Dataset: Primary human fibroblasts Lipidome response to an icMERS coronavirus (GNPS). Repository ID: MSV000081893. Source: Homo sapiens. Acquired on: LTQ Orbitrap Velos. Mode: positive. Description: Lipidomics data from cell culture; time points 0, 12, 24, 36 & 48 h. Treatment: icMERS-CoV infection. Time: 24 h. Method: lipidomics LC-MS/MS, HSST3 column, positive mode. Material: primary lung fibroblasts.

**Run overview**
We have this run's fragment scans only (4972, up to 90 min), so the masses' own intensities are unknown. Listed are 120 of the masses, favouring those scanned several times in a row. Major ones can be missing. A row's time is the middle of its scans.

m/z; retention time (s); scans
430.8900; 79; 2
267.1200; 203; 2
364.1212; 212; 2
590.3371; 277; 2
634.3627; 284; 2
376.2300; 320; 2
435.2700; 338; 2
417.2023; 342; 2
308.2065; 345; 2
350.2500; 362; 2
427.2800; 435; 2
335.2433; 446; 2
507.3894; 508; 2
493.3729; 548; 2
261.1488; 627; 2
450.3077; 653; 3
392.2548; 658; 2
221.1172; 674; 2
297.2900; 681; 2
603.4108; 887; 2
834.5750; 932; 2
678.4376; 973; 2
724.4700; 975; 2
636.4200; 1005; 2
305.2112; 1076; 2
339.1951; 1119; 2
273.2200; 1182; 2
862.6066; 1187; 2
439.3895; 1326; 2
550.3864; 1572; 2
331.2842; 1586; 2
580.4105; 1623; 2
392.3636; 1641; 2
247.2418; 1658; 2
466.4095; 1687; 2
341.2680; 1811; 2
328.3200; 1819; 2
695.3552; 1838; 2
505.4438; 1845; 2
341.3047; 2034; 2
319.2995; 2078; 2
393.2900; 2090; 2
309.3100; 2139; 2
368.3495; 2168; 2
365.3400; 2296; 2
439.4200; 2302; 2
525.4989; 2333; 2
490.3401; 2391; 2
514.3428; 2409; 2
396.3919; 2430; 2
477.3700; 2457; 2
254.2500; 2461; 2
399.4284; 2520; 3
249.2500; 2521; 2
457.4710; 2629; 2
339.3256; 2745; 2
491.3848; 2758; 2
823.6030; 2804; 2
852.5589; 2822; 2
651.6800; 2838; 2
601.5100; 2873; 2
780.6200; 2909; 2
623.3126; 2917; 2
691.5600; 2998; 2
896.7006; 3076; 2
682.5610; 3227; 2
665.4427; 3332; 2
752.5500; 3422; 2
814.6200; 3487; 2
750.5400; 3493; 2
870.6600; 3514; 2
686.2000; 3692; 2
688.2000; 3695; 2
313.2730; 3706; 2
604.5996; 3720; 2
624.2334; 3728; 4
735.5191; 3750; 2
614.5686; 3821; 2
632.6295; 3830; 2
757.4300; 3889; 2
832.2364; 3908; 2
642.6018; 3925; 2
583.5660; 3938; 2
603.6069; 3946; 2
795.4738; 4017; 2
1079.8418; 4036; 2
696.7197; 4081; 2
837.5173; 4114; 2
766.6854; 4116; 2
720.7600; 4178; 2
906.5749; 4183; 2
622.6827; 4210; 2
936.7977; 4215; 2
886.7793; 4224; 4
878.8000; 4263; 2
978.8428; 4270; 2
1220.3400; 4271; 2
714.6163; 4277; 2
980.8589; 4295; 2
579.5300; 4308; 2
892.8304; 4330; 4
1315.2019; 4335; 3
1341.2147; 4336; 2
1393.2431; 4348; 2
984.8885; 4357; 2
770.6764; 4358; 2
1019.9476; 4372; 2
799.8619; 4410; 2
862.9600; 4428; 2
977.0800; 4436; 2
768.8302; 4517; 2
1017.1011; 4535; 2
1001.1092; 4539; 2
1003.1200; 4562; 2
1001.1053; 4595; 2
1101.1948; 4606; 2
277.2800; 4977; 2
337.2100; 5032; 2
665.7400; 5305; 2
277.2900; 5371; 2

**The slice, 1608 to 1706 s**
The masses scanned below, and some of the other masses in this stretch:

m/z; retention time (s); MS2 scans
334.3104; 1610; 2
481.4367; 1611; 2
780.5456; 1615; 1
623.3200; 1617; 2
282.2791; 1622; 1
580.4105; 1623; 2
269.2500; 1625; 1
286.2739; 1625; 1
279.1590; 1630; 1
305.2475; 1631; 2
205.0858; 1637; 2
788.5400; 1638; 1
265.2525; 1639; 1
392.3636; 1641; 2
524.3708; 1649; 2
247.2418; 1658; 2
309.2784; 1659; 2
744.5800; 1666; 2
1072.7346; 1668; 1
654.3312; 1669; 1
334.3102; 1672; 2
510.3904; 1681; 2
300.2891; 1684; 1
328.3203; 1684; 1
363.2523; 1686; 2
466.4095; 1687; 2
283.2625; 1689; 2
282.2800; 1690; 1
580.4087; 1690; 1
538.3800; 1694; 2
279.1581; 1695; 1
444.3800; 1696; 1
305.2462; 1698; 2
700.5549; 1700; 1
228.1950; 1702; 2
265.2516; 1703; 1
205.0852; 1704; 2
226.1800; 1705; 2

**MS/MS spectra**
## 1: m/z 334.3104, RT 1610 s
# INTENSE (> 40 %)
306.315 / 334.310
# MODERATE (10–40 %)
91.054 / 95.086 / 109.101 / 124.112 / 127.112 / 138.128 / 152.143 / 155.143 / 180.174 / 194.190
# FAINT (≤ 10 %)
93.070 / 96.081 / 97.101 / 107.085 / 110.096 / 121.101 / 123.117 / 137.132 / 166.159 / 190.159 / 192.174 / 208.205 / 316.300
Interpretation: Ion formula C22H40NO+; adduct and structure open. (p = 0.99).
Peaks:
  91.054 C7H7+
  93.070 C7H9+
  95.086 C7H11+
  96.081 C6H10N+
  97.101 C7H13+
  107.085 C8H11+
  109.101 C8H13+
  110.096 C7H12N+
  121.101 C9H13+
  123.117 C9H15+
  124.112 C8H14N+
  127.112 C8H15O+
  137.132 C10H17+ loss of C12H23NO
  138.128 C9H16N+ loss of C13H24O
  152.143 C10H18N+ loss of C12H22O
  155.143 C10H19O+ loss of C12H21N
  166.159 C11H20N+ loss of C11H20O
  180.174 C12H22N+ loss of C10H18O
  190.159 C13H20N+ loss of C9H20O
  192.174 C13H22N+ loss of C9H18O
  194.190 C13H24N+ loss of C9H16O
  208.205 C14H26N+ loss of C8H14O
  306.315 C21H40N+ loss of CO
  316.300 C22H38N+ loss of H2O
  334.310 precursor

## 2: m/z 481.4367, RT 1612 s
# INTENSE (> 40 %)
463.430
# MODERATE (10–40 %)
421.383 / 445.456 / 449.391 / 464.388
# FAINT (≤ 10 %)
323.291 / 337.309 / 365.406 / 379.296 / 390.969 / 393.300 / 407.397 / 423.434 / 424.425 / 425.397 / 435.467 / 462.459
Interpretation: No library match. Candidate ion formulas, none certain: C29H57N2O3+ 0.79; C34H57O+ 0.20. If right, neutral C29H56N2O3, [M+H]+. Assuming C29H57N2O3+: peaks explained: 463.430 C29H55N2O2+, 425.397 C27H53O3+, 423.434 C27H55N2O+, 421.383 C26H49N2O2+, 407.397 C26H51N2O+, 337.309 C22H41O2+, 323.291 C21H39O2+. Losses from the precursor: H2O to 463.430.

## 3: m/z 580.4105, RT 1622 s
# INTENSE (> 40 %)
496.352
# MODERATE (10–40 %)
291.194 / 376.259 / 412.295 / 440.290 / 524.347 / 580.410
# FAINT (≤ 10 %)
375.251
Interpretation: Ion formula probably C35H54N3O4+. (p = 0.64).
Peaks:
  291.194 C18H27O3+
  375.251 C23H35O4+
  412.295 C25H38N3O2+ loss of C10H16O2
  440.290 C26H38N3O3+ loss of C9H16O
  524.347 C31H46N3O4+ loss of C4H8
  580.410 precursor

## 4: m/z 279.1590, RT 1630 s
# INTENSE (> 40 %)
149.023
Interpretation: C16H22O4, [M+H]+: Dibutyl phthalate or an isomer (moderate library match). CCCCOC(=O)c1ccccc1C(=O)OCCCC.
Peaks:
  149.023 C8H5O3+ loss of C8H18O

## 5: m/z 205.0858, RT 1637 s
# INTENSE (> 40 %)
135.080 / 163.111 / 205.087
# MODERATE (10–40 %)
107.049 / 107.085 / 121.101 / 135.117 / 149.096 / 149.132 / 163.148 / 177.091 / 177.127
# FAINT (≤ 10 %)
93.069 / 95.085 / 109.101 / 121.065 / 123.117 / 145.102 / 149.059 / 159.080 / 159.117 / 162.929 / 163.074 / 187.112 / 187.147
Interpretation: Ion formula C12H13O3+; adduct and structure open. (p = 0.94).
Peaks:
  93.069 C7H9+ loss of C5H4O3
  107.049 C7H7O+ loss of C5H6O2
  107.085 C8H11+ loss of C4H2O3
  121.065 C8H9O+ loss of C4H4O2
  121.101 C9H13+ loss of C3O3
  135.080 C9H11O+ loss of C3H2O2
  149.059 C9H9O2+ loss of C3H4O
  149.096 C10H13O+ loss of C2O2
  159.080 C11H11O+ loss of CH2O2
  163.074 C10H11O2+ loss of C2H2O
  177.091 C11H13O2+ loss of CO
  205.087 precursor

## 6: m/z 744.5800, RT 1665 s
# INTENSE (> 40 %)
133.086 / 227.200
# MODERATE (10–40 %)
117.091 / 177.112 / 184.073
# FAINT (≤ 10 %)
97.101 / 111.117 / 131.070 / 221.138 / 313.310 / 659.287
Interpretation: [M+NH4]+ of C38H78O12; a weak lead is CCCCCCCCCCCCCCCCOCCOCCOCCOCCOCCOCCOCCOCCOCCOCCOCCO or something close to it. (p = 0.52). Likely class: Organooxygen compounds.
Ranked candidates for C38H78O12 [M+NH4]+:
  CCCCCCCCCCCCCCCCOCCOCCOCCOCCOCCOCCOCCOCCOCCOCCOCCO (30%)
  none of these (70%)
Peaks:
  97.101 C7H13+
  111.117 C8H15+
  117.091 C6H13O2+
  131.070 C6H11O3+
  133.086 C6H13O3+
  177.112 C8H17O4+
  221.138 C10H21O5+
  227.200 C14H27O2+
  313.310 C20H41O2+

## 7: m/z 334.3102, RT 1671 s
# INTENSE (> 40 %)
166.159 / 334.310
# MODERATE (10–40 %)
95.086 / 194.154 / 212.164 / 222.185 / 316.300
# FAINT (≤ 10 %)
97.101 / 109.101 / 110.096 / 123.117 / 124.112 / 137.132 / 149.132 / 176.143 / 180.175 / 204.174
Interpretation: Ion formula C22H40NO+; adduct and structure open. (p = 0.97).
Peaks:
  95.086 C7H11+
  97.101 C7H13+
  109.101 C8H13+
  110.096 C7H12N+
  123.117 C9H15+
  124.112 C8H14N+
  137.132 C10H17+ loss of C12H23NO
  149.132 C11H17+ loss of C11H23NO
  166.159 C11H20N+ loss of C11H20O
  176.143 C12H18N+ loss of C10H22O
  180.175 C12H22N+ loss of C10H18O
  194.154 C12H20NO+ loss of C10H20
  204.174 C14H22N+ loss of C8H18O
  222.185 C14H24NO+ loss of C8H16
  316.300 C22H38N+ loss of H2O
  334.310 precursor

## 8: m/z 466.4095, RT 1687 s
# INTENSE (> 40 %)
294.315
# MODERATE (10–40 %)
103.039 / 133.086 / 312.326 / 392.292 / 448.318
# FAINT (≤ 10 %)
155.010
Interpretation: Ion formula probably C25H56NO6+.

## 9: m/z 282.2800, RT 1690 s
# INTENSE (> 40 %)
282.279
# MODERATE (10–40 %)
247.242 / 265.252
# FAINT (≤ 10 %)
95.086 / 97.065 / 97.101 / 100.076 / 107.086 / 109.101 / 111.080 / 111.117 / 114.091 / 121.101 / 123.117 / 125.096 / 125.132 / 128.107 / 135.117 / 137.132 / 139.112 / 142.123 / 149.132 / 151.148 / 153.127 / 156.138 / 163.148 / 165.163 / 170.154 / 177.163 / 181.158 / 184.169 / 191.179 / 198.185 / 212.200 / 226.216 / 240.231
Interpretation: Tentatively the lipid FA 18:1 amide (C18H35NO, [M+H]+). (p = 0.61).
Peaks:
  95.086 C7H11+ loss of C11H25NO
  97.065 C6H9O+ loss of C12H27N
  97.101 C7H13+ loss of C11H23NO
  100.076 C5H10NO+ loss of C13H26
  107.086 C8H11+
  109.101 C8H13+ loss of C10H23NO
  111.080 C7H11O+ loss of C11H25N
  111.117 C8H15+ loss of C10H21NO
  114.091 C6H12NO+ loss of C12H24
  121.101 C9H13+
  123.117 C9H15+ loss of C9H21NO
  125.096 C8H13O+ loss of C10H23N
  125.132 C9H17+ loss of C9H19NO
  128.107 C7H14NO+ loss of C11H22
  135.117 C10H15+
  137.132 C10H17+ loss of C8H19NO
  139.112 C9H15O+ loss of C9H21N
  142.123 C8H16NO+ loss of C10H20
  149.132 C11H17+
  151.148 C11H19+ loss of C7H17NO
  153.127 C10H17O+ loss of C8H19N
  156.138 C9H18NO+ loss of C9H18
  165.163 C12H21+ loss of C6H15NO
  170.154 C10H20NO+ loss of C8H16
  181.158 C12H21O+ loss of C6H15N
  184.169 C11H22NO+ loss of C7H14
  198.185 C12H24NO+ loss of C6H12
  212.200 C13H26NO+ loss of C5H10
  226.216 C14H28NO+ loss of C4H8
  240.231 C15H30NO+ loss of C3H6
  247.242 C18H31+ loss of H2O + NH3
  265.252 C18H33O+ loss of NH3
  282.279 precursor

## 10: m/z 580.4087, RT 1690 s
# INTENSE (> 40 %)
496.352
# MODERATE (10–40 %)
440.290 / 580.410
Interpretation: Ion formula probably C35H54N3O4+. (p = 0.64).
Peaks:
  440.290 C26H38N3O3+ loss of C9H16O
  580.410 precursor

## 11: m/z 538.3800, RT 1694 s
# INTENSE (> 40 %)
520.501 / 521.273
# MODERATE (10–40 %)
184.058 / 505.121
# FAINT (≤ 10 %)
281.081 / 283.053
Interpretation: Ion formula C27H57NO7P+; adduct and structure open. This scan alone may not settle the call. Much of the strong signal is not assigned to this ion.

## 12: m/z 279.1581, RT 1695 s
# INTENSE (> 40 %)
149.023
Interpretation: [M+H]+ of C16H22O4; a weak lead is Dibutyl phthalate, CCCCOC(=O)c1ccccc1C(=O)OCCCC or something close to it. (p = 0.52). Likely class: Benzene and substituted derivatives.
Peaks:
  149.023 C8H5O3+ loss of C8H18O

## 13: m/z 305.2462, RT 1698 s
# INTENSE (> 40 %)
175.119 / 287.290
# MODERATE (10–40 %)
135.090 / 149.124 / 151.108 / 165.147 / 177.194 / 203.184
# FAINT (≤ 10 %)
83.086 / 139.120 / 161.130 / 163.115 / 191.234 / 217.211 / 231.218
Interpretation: Ion formula C20H33O2+; adduct and structure open. This scan alone may not settle the call. Much of the strong signal is not assigned to this ion.

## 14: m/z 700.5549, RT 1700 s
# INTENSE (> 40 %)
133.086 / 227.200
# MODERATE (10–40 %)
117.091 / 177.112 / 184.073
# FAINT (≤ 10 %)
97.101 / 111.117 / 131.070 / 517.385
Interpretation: [M+NH4]+ of C36H74O11; a weak lead is CCCCCCCCCCCCCCCCOCCOCCOCCOCCOCCOCCOCCOCCOCCOCCO or something close to it. (p = 0.52).
Ranked candidates for C36H74O11 [M+NH4]+:
  CCCCCCCCCCCCCCCCOCCOCCOCCOCCOCCOCCOCCOCCOCCOCCO (30%)
  none of these (70%)
Peaks:
  97.101 C7H13+
  111.117 C8H15+
  117.091 C6H13O2+
  131.070 C6H11O3+
  133.086 C6H13O3+
  177.112 C8H17O4+
  227.200 C14H27O2+

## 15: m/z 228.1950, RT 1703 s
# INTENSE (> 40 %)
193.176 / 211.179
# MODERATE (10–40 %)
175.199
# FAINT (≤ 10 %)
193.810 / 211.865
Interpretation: Ion formula C13H26NO2+; adduct and structure open. This scan alone may not settle the call. Much of the strong signal is not assigned to this ion.

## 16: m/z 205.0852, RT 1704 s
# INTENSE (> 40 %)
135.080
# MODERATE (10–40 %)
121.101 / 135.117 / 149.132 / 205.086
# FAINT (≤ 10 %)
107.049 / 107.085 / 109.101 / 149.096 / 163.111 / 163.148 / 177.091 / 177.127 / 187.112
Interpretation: Ion formula probably C12H13O3+. (p = 0.71).
Peaks:
  107.049 C7H7O+ loss of C5H6O2
  107.085 C8H11+ loss of C4H2O3
  121.101 C9H13+ loss of C3O3
  135.080 C9H11O+ loss of C3H2O2
  149.096 C10H13O+ loss of C2O2
  177.091 C11H13O2+ loss of CO
  205.086 precursor

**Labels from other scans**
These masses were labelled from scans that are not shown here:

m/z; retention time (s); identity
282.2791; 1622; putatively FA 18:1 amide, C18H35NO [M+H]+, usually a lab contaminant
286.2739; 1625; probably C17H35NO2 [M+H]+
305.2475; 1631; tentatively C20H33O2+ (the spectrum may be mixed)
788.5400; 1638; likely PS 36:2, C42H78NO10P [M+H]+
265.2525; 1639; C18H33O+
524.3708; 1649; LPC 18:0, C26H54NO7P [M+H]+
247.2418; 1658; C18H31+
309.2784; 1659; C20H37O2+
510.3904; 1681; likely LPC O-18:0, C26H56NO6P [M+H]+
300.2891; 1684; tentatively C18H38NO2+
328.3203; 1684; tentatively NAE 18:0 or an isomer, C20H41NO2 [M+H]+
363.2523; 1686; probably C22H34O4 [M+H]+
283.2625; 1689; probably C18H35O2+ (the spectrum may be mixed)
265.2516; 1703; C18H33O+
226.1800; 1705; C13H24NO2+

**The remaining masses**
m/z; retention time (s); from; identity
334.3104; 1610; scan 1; C22H40NO+
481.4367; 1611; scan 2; unassigned
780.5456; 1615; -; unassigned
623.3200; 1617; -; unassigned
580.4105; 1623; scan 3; tentatively C35H54N3O4+
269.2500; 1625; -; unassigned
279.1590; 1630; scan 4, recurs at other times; tentatively Dibutyl phthalate or an isomer, C16H22O4 [M+H]+, usually a lab contaminant (perhaps background, or a peak's tail)
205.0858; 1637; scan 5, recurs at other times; C12H13O3+ (perhaps background, or a peak's tail)
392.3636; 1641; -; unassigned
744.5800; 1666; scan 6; tentatively CCCCCCCCCCCCCCCCOCCOCCOCCOCCOCCOCCOCCOCCOCCOCCOCCO or an isomer, C38H78O12 [M+NH4]+, usually a lab contaminant
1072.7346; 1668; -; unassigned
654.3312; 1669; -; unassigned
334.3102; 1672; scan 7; C22H40NO+
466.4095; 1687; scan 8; tentatively C25H56NO6+
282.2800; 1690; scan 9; tentatively FA 18:1 amide, C18H35NO [M+H]+, usually a lab contaminant
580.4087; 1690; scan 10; tentatively C35H54N3O4+
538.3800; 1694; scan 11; probably C27H57NO7P+ (the spectrum may be mixed)
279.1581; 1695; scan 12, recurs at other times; tentatively Dibutyl phthalate or an isomer, C16H22O4 [M+H]+, usually a lab contaminant (perhaps background, or a peak's tail)
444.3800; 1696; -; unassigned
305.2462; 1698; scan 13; probably C20H33O2+ (the spectrum may be mixed)
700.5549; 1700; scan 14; tentatively CCCCCCCCCCCCCCCCOCCOCCOCCOCCOCCOCCOCCOCCOCCOCCO or an isomer, C36H74O11 [M+NH4]+, usually a lab contaminant
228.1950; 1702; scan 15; probably C13H26NO2+ (the spectrum may be mixed)
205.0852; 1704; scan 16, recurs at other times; tentatively C12H13O3+ (perhaps background, or a peak's tail)